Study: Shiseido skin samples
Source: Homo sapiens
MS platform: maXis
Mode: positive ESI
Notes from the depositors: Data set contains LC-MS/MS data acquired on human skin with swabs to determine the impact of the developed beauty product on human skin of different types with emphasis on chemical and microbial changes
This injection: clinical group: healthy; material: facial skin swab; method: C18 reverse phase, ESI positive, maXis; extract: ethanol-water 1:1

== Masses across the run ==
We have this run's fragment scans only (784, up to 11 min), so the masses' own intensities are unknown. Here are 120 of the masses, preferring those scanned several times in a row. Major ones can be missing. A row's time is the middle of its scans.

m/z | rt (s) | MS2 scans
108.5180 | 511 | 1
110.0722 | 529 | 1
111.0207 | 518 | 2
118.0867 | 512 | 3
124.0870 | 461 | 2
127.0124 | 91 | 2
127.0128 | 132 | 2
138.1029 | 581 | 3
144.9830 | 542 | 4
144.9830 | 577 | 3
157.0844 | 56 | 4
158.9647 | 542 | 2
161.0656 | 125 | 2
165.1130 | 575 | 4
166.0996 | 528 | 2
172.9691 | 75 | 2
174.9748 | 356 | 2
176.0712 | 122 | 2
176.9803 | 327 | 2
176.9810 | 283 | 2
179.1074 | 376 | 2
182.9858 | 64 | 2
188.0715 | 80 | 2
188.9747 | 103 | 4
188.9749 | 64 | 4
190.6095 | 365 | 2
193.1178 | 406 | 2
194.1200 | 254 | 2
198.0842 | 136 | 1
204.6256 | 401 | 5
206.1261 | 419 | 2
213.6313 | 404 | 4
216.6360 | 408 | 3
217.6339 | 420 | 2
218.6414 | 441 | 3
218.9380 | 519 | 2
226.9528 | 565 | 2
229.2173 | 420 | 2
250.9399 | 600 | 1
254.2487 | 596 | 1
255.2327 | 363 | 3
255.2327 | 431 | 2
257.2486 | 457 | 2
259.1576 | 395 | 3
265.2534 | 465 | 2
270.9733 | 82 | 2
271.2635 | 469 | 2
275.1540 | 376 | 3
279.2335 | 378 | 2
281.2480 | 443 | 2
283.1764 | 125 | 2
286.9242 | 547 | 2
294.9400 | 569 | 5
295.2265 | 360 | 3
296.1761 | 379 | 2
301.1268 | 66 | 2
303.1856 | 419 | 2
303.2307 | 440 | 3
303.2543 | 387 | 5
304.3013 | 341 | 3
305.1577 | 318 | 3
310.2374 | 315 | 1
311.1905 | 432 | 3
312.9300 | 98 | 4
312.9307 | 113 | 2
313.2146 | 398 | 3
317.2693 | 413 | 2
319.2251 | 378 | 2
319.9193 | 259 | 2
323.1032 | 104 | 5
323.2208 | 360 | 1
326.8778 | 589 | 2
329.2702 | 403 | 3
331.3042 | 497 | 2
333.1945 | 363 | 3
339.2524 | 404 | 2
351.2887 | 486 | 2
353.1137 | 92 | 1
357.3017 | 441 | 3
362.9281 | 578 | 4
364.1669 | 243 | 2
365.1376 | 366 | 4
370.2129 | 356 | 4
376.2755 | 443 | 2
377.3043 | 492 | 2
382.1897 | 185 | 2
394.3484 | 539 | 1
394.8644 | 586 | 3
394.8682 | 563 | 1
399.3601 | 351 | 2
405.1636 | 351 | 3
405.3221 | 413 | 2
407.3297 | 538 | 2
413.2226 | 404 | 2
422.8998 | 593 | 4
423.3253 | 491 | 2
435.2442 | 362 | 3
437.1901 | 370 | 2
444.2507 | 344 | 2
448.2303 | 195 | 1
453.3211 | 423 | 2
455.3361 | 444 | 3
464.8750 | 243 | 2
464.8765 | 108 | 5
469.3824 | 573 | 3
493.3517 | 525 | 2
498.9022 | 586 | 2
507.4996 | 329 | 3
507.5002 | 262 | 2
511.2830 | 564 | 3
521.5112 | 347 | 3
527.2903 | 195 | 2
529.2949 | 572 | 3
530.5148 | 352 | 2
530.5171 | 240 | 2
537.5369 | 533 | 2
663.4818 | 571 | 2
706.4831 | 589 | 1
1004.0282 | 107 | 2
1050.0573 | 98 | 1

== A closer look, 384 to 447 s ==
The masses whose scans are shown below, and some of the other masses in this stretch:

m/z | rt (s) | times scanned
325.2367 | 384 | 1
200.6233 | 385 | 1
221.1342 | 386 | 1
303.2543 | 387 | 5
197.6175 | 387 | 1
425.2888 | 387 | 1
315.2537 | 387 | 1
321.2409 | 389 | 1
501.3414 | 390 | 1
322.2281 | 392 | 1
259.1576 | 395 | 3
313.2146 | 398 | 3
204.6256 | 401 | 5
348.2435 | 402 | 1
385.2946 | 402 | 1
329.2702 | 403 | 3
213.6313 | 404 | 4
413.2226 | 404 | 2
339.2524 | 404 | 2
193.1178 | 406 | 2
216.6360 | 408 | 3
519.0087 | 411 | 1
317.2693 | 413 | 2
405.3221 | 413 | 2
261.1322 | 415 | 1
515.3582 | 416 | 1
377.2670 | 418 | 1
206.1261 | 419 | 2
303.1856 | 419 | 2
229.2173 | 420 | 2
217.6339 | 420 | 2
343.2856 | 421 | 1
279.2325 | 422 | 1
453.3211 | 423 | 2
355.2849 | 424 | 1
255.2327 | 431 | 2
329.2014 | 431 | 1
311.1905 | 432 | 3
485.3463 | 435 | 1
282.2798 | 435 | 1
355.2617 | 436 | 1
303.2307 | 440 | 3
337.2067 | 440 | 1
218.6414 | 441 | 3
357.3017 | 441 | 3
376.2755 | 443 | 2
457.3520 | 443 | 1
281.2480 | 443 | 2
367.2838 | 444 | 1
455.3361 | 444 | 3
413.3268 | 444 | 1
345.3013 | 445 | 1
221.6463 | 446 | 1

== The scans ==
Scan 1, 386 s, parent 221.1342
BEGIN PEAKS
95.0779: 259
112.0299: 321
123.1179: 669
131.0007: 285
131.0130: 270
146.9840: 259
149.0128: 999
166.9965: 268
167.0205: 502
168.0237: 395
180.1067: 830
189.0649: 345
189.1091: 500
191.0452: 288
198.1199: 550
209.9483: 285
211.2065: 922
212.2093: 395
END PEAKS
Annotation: Precursor loses CH4O to 189.1091.

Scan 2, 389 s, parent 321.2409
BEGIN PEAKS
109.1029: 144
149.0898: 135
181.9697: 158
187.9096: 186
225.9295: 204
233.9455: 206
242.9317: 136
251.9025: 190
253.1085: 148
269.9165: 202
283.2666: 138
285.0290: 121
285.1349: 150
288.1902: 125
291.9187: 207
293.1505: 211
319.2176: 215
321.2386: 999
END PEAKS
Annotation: Ion formula probably C18H34NaO3+. Another ion of the same compound would help confirm this. Some main peaks are unassigned, so the spectrum may be mixed.

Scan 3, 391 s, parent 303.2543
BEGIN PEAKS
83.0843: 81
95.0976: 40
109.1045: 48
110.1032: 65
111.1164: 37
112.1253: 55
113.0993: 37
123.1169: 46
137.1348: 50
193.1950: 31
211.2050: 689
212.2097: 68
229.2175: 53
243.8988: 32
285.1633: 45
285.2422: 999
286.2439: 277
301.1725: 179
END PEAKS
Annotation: Tentatively the lipid MG 14:0 (C17H34O4, [M+H]+).
Annotated peaks:
- m/z 83.0843 C6H11+
- m/z 123.1169 C9H15+
- m/z 211.2050 C14H27O+ (C3H8O3 lost)
- m/z 229.2175 C14H29O2+ (C3H6O2 lost)
- m/z 285.2422 C17H33O3+ (H2O lost)

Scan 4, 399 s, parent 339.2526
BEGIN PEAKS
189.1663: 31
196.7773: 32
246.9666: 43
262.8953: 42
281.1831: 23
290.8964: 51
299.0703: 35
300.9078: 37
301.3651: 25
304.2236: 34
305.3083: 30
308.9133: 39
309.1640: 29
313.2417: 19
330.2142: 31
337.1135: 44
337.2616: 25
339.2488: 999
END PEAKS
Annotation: Ion formula probably C18H36NaO4+. Another ion of the same compound would help confirm this.

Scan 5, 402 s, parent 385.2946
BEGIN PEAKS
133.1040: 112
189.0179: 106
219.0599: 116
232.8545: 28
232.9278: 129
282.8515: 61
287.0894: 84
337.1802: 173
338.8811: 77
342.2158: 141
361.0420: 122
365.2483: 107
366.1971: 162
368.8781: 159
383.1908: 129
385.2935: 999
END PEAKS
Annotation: Ion formula probably C20H42NaO5+. Another ion of the same compound would help confirm this.

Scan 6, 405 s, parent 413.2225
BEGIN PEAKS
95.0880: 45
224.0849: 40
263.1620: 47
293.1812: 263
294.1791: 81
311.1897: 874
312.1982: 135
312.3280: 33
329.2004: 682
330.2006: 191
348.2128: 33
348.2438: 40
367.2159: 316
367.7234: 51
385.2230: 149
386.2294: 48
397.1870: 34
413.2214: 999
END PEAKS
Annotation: Precursor loses CH2O2 to 367.2159. Tentative formulas, best first: C19H33N4O4S+ 0.17.

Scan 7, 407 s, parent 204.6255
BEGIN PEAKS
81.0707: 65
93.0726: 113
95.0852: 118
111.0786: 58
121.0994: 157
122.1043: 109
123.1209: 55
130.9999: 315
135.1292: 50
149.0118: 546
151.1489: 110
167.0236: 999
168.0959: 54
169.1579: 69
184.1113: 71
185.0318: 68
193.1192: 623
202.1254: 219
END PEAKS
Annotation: Not annotated.

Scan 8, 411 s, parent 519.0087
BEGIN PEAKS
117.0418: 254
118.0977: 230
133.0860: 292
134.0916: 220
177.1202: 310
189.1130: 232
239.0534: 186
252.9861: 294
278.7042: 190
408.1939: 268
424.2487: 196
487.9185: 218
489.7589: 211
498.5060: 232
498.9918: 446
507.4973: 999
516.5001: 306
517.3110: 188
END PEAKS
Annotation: Not annotated.

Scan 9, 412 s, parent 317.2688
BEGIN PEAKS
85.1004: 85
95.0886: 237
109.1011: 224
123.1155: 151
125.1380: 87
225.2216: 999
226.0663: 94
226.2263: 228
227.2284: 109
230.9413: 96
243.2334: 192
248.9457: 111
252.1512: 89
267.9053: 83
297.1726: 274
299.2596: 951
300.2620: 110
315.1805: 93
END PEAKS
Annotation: Ion C18H37O4+, likely [M+H]+ of C18H36O4; structure open.
Annotated peaks:
- m/z 85.1004 C6H13+
- m/z 109.1011 C8H13+
- m/z 123.1155 C9H15+
- m/z 225.2216 C15H29O+ (C3H8O3 lost)
- m/z 243.2334 C15H31O2+ (C3H6O2 lost)
- m/z 299.2596 C18H35O3+ (H2O lost)

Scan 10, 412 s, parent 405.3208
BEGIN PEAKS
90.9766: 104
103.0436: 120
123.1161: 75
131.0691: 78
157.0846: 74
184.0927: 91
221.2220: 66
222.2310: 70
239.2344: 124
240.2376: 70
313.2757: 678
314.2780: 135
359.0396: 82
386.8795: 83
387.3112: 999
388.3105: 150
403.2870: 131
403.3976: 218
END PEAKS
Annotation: Ion formula probably C22H45O6+.
Annotated peaks:
- m/z 123.1161 C9H15+
- m/z 131.0691 C6H11O3+
- m/z 157.0846 C8H13O3+
- m/z 239.2344 C16H31O+
- m/z 313.2757 C19H37O3+ (C3H8O3 lost)
- m/z 387.3112 C22H43O5+ (H2O lost)
Ranked candidates for C22H44O6 [M+H]+:
- [3-(2,3-dihydroxypropoxy)-2-hydroxypropyl] hexadecanoate, CCCCCCCCCCCCCCCC(=O)OCC(O)COCC(O)CO (0.21)
- [2-(2,3-dihydroxypropoxy)-3-hydroxypropyl] hexadecanoate, CCCCCCCCCCCCCCCC(=O)OCC(CO)OCC(O)CO (0.04)
- CC(C)CCCCCCCCCCCCC(=O)OCC(O)COCC(O)CO (0.03)
- not listed (0.72)

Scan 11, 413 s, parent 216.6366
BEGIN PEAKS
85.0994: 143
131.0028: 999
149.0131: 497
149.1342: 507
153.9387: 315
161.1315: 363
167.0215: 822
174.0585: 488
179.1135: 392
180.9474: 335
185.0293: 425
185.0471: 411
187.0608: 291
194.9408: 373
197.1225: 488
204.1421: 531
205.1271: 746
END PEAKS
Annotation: Unassigned.

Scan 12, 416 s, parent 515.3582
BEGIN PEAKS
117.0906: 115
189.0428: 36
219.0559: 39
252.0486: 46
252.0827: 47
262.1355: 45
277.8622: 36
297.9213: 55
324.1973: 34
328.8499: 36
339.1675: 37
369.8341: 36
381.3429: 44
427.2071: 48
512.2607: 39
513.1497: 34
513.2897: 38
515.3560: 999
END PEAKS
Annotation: Ion formula probably C26H52NaO8+. Another ion of the same compound would help confirm this.

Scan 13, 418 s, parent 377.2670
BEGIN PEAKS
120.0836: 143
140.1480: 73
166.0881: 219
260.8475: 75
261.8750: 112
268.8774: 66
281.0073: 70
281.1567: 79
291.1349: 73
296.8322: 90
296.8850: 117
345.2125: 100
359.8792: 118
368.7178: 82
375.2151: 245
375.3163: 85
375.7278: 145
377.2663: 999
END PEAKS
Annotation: Ion formula C21H38NaO4+; adduct and structure open. Another ion of the same compound would help confirm this.

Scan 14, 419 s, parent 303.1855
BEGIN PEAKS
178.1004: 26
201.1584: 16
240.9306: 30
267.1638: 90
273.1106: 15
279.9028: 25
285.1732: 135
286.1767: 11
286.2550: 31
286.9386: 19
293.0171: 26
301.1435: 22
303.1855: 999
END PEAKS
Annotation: Precursor loses H2O to 285.1732, 2 H2O to 267.1638.

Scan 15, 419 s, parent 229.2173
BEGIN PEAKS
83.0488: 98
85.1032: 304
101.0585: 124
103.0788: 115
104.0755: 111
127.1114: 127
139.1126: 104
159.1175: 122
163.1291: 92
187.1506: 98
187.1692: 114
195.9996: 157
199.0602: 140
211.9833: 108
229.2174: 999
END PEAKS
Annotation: Ion formula probably C14H29O2+.

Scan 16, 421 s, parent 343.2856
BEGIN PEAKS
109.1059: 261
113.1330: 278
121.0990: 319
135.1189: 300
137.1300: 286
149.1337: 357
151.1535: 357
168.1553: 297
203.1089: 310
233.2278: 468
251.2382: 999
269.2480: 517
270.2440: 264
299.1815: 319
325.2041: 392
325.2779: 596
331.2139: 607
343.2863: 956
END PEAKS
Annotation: Tentatively the lipid MG 17:1 (C20H38O4, [M+H]+). Some main peaks are unassigned, so the spectrum may be mixed.

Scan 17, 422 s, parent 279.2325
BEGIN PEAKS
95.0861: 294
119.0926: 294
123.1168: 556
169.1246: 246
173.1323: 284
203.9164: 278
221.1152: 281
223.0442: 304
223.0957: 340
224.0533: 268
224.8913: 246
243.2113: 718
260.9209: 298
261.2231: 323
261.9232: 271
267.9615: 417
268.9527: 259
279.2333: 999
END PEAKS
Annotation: Ion formula probably C18H31O2+. Some main peaks are unassigned, so the spectrum may be mixed.

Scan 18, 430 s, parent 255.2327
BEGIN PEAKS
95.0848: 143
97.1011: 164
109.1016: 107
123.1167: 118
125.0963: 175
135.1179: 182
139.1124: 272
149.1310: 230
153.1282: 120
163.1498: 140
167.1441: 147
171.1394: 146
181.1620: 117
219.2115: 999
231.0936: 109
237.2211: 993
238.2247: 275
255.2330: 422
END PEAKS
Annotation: Ion formula C16H31O2+; adduct and structure open.
Annotated peaks:
- m/z 95.0848 C7H11+
- m/z 97.1011 C7H13+
- m/z 109.1016 C8H13+
- m/z 123.1167 C9H15+
- m/z 125.0963 C8H13O+
- m/z 135.1179 C10H15+
- m/z 139.1124 C9H15O+
- m/z 153.1282 C10H17O+
- m/z 167.1441 C11H19O+ (C5H12O lost)
- m/z 171.1394 C10H19O2+ (C6H12 lost)
- m/z 219.2115 C16H27+ (2 H2O lost)
- m/z 237.2211 C16H29O+ (H2O lost)
- m/z 255.2330 C16H31O2+ (precursor)

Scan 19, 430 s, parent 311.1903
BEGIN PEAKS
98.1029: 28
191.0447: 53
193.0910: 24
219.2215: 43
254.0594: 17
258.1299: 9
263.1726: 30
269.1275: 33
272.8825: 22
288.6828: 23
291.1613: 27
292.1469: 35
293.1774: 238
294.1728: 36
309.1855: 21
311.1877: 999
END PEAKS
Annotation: Precursor loses H2O to 293.1774. Tentative formulas, best first: C16H28N2O2P+ 0.12.

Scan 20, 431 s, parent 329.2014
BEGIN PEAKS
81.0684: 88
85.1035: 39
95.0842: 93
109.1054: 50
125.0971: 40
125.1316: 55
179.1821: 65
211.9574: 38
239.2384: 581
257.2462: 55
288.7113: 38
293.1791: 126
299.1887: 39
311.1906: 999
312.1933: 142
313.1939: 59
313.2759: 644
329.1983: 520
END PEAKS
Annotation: Precursor loses H2O to 311.1906, 2 H2O to 293.1791.

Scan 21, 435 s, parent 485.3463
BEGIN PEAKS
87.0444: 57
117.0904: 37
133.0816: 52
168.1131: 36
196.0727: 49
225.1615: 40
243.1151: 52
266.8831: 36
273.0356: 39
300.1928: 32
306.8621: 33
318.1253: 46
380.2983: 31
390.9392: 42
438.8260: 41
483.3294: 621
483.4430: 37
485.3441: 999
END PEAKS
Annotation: Ion formula C25H50NaO7+; adduct and structure open. Another ion of the same compound would help confirm this.

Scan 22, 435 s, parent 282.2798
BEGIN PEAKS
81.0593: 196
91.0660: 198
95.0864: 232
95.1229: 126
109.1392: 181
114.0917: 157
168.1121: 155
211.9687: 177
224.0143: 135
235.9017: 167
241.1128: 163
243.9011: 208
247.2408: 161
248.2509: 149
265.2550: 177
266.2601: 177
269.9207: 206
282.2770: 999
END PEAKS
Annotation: Ion formula probably C18H36NO+.

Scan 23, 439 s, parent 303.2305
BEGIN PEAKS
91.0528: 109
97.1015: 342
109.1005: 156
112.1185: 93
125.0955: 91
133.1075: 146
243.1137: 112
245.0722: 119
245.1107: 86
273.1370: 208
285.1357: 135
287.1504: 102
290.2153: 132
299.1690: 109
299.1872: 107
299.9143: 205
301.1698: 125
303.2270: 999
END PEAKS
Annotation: Ion formula C18H32NaO2+; adduct and structure open. Another ion of the same compound would help confirm this.

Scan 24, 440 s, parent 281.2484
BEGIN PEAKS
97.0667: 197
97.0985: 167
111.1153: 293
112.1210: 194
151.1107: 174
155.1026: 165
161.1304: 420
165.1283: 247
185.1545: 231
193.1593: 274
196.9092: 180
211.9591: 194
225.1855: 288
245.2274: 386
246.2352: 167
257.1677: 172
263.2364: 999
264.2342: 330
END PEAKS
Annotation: Ion formula C18H33O2+; adduct and structure open.
Annotated peaks:
- m/z 97.0667 C6H9O+
- m/z 111.1153 C8H15+
- m/z 151.1107 C10H15O+
- m/z 165.1283 C11H17O+
- m/z 185.1545 C11H21O2+ (C7H12 lost)
- m/z 193.1593 C13H21O+ (C5H12O lost)
- m/z 225.1855 C14H25O2+ (C4H8 lost)
- m/z 245.2274 C18H29+ (2 H2O lost)
- m/z 263.2364 C18H31O+ (H2O lost)

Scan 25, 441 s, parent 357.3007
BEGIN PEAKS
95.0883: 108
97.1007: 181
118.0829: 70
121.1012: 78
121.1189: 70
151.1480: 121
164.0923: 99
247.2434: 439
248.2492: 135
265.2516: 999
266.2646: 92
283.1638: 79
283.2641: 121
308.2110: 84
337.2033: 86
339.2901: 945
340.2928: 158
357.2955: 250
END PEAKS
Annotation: Tentative: MG 18:1 (C21H40O4, [M+H]+).
Annotated peaks:
- m/z 97.1007 C7H13+
- m/z 121.1012 C9H13+
- m/z 151.1480 C11H19+
- m/z 247.2434 C18H31+
- m/z 265.2516 C18H33O+ (C3H8O3 lost)
- m/z 283.2641 C18H35O2+ (C3H6O2 lost)
- m/z 339.2901 C21H39O3+ (H2O lost)

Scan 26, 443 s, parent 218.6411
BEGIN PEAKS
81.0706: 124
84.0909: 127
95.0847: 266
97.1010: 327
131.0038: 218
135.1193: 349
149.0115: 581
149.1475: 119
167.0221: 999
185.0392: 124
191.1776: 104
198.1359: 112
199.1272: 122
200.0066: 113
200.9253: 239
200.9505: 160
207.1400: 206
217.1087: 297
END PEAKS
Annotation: Not annotated.

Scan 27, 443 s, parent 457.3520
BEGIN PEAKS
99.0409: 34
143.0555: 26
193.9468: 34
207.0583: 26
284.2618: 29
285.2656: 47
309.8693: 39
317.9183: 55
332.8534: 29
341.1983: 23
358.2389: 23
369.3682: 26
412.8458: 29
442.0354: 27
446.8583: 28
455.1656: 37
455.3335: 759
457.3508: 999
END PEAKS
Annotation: Ion formula C24H50NaO6+; adduct and structure open. Another ion of the same compound would help confirm this.

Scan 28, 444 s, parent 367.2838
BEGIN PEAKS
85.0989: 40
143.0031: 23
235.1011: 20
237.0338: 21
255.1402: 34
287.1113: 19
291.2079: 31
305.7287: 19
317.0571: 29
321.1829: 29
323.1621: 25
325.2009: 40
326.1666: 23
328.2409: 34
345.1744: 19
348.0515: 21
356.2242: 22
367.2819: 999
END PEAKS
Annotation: Ion formula C20H40NaO4+; adduct and structure open. Another ion of the same compound would help confirm this.

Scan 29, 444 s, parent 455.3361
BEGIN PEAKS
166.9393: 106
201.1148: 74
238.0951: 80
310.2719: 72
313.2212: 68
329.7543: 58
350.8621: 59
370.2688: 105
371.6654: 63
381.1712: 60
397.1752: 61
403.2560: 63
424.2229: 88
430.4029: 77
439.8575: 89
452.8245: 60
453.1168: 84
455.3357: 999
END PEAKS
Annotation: Ion formula probably C24H48NaO6+. Another ion of the same compound would help confirm this.

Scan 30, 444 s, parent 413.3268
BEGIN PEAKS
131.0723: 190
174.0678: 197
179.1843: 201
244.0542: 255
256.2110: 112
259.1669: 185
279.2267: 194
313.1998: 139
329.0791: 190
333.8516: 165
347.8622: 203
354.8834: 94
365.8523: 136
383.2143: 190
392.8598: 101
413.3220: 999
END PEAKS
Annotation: Ion formula probably C22H46NaO5+. Another ion of the same compound would help confirm this.

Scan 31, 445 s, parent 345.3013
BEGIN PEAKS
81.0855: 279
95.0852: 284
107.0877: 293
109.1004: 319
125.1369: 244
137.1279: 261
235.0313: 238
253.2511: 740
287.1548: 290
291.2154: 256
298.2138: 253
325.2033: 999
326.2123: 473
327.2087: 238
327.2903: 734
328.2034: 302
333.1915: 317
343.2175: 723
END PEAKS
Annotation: Ion formula probably C20H41O4+. Some main peaks are unassigned, so the spectrum may be mixed.

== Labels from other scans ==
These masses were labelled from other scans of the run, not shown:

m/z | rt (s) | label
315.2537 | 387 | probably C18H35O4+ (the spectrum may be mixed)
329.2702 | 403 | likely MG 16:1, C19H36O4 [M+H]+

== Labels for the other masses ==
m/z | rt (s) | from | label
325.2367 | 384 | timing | probably [M+Na]+ of the molecule that gives 303.2543 (tentatively MG 14:0)
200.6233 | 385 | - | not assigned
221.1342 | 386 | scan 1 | not assigned
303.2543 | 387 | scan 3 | tentatively MG 14:0, C17H34O4 [M+H]+
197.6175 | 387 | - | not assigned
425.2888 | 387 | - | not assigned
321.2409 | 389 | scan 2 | tentatively C18H34NaO3+ (the spectrum may be mixed)
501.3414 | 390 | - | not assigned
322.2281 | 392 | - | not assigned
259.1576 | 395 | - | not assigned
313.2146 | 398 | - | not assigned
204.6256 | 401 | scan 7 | not assigned
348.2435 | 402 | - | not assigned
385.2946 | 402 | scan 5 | tentatively C20H42NaO5+
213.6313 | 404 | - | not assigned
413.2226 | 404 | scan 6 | not assigned
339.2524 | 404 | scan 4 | tentatively C18H36NaO4+
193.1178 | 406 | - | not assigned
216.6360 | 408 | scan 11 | not assigned
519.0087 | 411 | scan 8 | not assigned
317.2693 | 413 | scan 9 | probably C18H36O4 [M+H]+
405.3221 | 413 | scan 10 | tentatively C22H45O6+
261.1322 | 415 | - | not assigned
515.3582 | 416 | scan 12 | tentatively C26H52NaO8+
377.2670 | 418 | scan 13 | probably C21H38NaO4+
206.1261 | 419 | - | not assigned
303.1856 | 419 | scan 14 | not assigned
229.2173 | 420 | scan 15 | tentatively C14H29O2+
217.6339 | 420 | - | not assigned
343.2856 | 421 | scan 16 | tentatively MG 17:1, C20H38O4 [M+H]+ (the spectrum may be mixed)
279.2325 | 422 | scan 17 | tentatively C18H31O2+ (the spectrum may be mixed)
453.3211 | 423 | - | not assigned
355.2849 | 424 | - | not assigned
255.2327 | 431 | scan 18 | C16H31O2+
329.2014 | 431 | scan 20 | not assigned
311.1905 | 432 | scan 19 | not assigned
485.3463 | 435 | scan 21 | probably C25H50NaO7+
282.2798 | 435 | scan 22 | tentatively C18H36NO+
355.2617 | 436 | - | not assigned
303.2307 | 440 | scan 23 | probably C18H32NaO2+
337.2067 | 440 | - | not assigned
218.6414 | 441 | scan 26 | not assigned
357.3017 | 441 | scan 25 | tentatively MG 18:1 or an isomer, C21H40O4 [M+H]+
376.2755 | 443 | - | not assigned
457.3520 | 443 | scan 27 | probably C24H50NaO6+
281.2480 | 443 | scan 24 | C18H33O2+
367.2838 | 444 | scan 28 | probably C20H40NaO4+
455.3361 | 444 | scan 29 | tentatively C24H48NaO6+
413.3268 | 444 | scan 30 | tentatively C22H46NaO5+
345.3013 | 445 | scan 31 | tentatively C20H41O4+ (the spectrum may be mixed)
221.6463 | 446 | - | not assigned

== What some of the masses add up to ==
- At 387 s, 2 masses probably come from one molecule, tentatively MG 14:0 (C17H34O4): 303.2543 [M+H]+ and 325.2367 [M+Na]+.